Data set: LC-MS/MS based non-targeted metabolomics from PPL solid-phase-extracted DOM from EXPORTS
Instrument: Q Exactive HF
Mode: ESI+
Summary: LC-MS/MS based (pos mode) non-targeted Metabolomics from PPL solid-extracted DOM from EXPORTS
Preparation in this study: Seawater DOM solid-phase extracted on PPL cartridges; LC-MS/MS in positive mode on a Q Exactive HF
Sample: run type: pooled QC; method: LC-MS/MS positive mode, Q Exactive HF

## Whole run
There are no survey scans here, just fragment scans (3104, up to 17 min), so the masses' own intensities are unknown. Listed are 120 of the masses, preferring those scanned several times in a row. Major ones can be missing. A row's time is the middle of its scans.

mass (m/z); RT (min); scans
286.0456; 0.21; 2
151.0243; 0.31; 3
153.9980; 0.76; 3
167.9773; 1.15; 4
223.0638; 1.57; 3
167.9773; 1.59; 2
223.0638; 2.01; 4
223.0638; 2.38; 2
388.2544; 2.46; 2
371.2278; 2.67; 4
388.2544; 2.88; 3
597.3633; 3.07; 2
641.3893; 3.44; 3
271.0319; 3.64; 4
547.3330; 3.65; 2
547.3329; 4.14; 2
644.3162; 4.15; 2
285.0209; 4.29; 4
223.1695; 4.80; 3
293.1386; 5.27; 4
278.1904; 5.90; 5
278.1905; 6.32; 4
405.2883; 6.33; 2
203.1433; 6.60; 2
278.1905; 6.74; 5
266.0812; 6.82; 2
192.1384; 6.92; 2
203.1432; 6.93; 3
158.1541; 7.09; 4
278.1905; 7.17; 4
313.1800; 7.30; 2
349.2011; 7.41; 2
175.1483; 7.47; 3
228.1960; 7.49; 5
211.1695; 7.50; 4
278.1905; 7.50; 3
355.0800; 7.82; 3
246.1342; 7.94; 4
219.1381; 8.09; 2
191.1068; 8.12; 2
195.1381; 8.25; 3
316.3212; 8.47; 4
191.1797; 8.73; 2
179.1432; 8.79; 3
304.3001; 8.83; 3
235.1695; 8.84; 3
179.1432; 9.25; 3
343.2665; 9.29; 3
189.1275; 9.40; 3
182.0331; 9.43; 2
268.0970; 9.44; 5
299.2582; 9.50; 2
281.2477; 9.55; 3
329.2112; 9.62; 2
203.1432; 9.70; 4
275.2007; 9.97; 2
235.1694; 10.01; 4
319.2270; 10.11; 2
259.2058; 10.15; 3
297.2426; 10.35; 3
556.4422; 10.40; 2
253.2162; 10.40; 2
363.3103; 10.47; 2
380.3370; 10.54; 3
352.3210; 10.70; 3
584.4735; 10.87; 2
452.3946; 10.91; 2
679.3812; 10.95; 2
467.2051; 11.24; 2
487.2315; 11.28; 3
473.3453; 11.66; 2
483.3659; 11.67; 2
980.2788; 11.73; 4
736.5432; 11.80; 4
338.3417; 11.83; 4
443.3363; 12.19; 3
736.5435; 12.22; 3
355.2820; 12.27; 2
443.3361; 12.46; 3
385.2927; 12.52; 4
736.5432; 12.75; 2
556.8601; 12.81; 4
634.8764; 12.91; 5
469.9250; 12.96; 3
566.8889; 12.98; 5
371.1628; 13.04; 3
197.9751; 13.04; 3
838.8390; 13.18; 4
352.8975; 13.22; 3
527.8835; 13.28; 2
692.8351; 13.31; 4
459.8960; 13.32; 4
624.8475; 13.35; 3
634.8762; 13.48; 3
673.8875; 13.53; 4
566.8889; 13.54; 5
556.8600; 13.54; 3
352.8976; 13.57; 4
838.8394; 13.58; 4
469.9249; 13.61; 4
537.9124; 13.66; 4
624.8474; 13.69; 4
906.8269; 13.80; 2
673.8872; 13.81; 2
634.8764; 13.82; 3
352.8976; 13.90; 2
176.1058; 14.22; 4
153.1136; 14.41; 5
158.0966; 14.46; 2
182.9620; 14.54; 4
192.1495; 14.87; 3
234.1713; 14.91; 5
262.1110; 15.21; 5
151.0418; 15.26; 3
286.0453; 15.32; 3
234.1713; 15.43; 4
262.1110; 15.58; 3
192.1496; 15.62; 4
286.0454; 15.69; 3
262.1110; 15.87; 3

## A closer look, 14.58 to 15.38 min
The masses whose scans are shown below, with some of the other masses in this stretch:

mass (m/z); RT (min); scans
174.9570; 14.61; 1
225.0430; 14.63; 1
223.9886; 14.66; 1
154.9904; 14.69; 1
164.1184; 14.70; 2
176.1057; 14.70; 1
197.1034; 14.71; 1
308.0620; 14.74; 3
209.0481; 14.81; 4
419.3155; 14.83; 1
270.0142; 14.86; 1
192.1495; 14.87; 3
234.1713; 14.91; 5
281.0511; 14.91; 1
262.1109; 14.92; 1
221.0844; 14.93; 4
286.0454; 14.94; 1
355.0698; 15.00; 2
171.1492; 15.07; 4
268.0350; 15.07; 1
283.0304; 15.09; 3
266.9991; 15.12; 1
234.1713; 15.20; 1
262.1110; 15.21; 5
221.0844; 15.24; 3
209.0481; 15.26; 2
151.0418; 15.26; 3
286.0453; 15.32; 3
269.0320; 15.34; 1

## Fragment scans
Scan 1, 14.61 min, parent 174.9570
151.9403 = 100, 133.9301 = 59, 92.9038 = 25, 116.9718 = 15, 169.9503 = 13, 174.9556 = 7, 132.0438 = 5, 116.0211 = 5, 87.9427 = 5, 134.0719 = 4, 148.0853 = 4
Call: Reads as inorganic or metal-containing ion.

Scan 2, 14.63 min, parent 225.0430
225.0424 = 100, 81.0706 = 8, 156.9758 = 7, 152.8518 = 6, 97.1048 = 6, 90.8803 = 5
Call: Reads as inorganic or metal-containing ion. A better scan would help confirm this.

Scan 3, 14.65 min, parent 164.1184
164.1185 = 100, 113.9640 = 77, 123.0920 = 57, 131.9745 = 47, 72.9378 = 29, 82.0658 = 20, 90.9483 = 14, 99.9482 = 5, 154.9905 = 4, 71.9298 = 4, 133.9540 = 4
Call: Composition C9H14N3+; not identified further. A better scan would help confirm this.

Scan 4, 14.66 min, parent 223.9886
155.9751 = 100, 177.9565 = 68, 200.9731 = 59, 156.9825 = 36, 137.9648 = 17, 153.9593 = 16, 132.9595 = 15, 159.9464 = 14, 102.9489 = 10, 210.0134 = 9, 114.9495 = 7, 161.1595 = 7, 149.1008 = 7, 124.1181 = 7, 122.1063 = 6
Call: Reads as inorganic or metal-containing ion.

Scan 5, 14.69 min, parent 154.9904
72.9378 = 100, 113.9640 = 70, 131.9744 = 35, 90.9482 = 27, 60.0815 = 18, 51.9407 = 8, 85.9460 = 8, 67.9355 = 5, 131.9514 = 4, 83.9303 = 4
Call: Reads as inorganic or metal-containing ion.

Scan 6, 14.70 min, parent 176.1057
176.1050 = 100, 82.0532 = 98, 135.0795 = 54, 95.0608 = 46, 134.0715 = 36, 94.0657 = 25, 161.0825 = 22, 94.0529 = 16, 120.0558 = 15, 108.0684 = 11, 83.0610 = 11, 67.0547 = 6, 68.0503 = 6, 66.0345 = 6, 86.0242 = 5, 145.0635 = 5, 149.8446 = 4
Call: Low-mass fragments fit 161.0825 C8H9N4+, 134.0715 C7H8N3+, 120.0558 C6H6N3+, 94.0657 C6H8N+, 67.0547 C5H7+, 66.0345 C4H4N+.

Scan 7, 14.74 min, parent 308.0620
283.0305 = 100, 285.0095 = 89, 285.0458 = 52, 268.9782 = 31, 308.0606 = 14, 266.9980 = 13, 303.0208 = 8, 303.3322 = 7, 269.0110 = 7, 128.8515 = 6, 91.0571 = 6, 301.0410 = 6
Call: Reads as metal adduct ion.

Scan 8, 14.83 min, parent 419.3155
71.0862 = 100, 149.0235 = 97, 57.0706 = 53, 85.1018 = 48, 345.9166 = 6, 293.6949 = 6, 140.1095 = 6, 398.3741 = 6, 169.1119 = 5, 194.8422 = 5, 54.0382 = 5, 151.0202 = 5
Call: C26H43O4+; most likely C26H42O4 as [M+H]+. No structure assigned. Class: Benzene and substituted derivatives.
Fragment ions:
  149.0235 C8H5O3+
  85.1018 C6H13+
  71.0862 C5H11+
  57.0706 C4H9+

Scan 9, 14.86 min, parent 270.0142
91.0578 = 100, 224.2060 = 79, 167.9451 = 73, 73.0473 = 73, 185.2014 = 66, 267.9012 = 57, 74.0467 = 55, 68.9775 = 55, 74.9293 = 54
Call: Reads as siloxane background ion. A better scan would help confirm this.

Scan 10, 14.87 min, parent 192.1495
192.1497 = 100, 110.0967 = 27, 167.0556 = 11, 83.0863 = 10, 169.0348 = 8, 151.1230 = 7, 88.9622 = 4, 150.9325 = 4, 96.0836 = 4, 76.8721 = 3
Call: Best ion formula, uncertain: C11H18N3+.
Fragment ions:
  192.1497 C11H18N3+ (precursor)
  151.1230 C9H15N2+ loss of C2H3N
  110.0967 C7H12N+ loss of C4H6N2
  83.0863 C6H11+ loss of C5H7N3
Possible structures for C11H17N3 [M+H]+ (probability):
  2-cyclohexyl-4,6-dimethyl-1,3,5-triazine, Cc1nc(C)nc(C2CCCCC2)n1 0.14
  none of these 0.86

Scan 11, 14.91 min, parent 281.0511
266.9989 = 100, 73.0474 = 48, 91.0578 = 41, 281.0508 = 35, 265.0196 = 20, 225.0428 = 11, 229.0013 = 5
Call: Reads as siloxane background ion.

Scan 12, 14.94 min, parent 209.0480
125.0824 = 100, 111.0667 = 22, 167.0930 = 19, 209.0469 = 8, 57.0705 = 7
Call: Low-mass fragments fit 111.0667 C4H7N4+, 57.0705 C4H9+.

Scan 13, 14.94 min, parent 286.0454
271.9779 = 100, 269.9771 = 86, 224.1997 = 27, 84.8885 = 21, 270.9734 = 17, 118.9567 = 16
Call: Reads as inorganic or metal-containing ion. A better scan would help confirm this.

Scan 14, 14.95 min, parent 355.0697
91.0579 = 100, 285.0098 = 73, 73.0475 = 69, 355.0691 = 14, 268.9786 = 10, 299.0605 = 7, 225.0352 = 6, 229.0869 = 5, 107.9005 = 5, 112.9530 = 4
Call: Reads as siloxane background ion.

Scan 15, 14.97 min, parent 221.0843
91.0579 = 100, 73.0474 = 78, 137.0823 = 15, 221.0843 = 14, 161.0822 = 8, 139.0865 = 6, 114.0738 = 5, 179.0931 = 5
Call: Reads as metal adduct ion.

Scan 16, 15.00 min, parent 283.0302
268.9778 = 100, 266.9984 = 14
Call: Reads as inorganic or metal-containing ion.

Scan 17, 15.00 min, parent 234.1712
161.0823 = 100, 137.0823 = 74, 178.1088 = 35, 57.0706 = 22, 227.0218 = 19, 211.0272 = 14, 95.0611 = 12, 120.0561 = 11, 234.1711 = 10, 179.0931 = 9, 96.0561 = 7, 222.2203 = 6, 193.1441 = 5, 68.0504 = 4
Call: C12H20N5+; most likely C12H19N5 as [M+H]+. No structure assigned.
Fragment ions:
  234.1711 C12H20N5+ (precursor)
  178.1088 C8H12N5+ loss of C4H8
  161.0823 C8H9N4+ loss of C4H11N
  137.0823 C6H9N4+ loss of C6H11N
  120.0561 C6H6N3+ loss of C6H14N2
  96.0561 C4H6N3+ loss of C8H14N2
  95.0611 C5H7N2+ loss of C7H13N3
  68.0504 C4H6N+ loss of C8H14N4
  57.0706 C4H9+ loss of C8H11N5

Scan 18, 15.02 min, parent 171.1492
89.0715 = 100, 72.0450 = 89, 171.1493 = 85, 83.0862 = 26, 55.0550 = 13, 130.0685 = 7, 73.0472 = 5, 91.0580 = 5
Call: C9H19N2O+; most likely C9H18N2O as [M+H]+. No structure assigned.
Fragment ions:
  171.1493 C9H19N2O+ (precursor)
  89.0715 C3H9N2O+ loss of C6H10
  83.0862 C6H11+ loss of C3H8N2O
  72.0450 C3H6NO+ loss of C6H13N
  55.0550 C4H7+ loss of C5H12N2O
Possible structures for C9H18N2O [M+H]+ (probability):
  3-Cyclohexyl-1,1-dimethylurea, CN(C)C(=O)NC1CCCCC1 0.14
  none of these 0.86

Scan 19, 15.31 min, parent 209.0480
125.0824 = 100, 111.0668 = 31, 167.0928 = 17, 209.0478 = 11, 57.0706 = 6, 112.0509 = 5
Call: Low-mass fragments fit 111.0668 C4H7N4+.

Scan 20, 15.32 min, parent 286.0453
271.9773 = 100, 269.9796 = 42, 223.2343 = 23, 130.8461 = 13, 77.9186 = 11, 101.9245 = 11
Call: Reads as inorganic or metal-containing ion.

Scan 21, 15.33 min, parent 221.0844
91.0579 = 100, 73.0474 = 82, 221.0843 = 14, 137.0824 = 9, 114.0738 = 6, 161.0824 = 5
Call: Reads as metal adduct ion.

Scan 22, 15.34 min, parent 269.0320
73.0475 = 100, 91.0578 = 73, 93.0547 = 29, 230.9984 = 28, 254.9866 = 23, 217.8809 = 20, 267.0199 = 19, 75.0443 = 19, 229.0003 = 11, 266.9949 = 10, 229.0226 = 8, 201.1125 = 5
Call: Low-mass fragments fit 93.0547 C3H9O3+, 75.0443 C3H7O2+.

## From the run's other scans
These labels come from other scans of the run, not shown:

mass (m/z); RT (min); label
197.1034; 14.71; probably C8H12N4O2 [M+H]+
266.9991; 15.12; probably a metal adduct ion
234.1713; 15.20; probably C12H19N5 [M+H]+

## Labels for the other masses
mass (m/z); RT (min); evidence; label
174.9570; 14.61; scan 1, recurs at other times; probably an inorganic or metal-containing ion (perhaps background, or a peak's tail)
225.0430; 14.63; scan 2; probably an inorganic or metal-containing ion
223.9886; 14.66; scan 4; probably an inorganic or metal-containing ion
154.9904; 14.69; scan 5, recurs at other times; probably an inorganic or metal-containing ion (perhaps background, or a peak's tail)
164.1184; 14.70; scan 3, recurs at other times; probably C9H14N3+ (perhaps background, or a peak's tail)
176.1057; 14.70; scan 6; no label
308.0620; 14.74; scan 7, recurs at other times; probably a metal adduct ion (perhaps background, or a peak's tail)
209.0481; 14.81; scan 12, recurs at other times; no label (perhaps background, or a peak's tail)
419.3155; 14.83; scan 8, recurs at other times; probably C26H42O4 [M+H]+ (perhaps background, or a peak's tail)
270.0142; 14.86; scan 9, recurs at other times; probably a siloxane background ion (perhaps background, or a peak's tail)
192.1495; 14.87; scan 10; tentatively C11H18N3+
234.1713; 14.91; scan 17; probably C12H19N5 [M+H]+
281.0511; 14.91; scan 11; probably a siloxane background ion
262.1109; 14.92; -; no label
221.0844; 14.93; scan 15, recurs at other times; probably a metal adduct ion (perhaps background, or a peak's tail)
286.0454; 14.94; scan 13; probably an inorganic or metal-containing ion
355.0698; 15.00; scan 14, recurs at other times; probably a siloxane background ion (perhaps background, or a peak's tail)
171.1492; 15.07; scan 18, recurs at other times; probably C9H18N2O [M+H]+ (perhaps background, or a peak's tail)
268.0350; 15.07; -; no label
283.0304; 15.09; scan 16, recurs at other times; probably an inorganic or metal-containing ion (perhaps background, or a peak's tail)
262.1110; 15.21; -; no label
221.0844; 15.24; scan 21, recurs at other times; probably a metal adduct ion (perhaps background, or a peak's tail)
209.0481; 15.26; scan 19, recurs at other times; no label (perhaps background, or a peak's tail)
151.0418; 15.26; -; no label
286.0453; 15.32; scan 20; probably an inorganic or metal-containing ion
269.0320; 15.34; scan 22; no label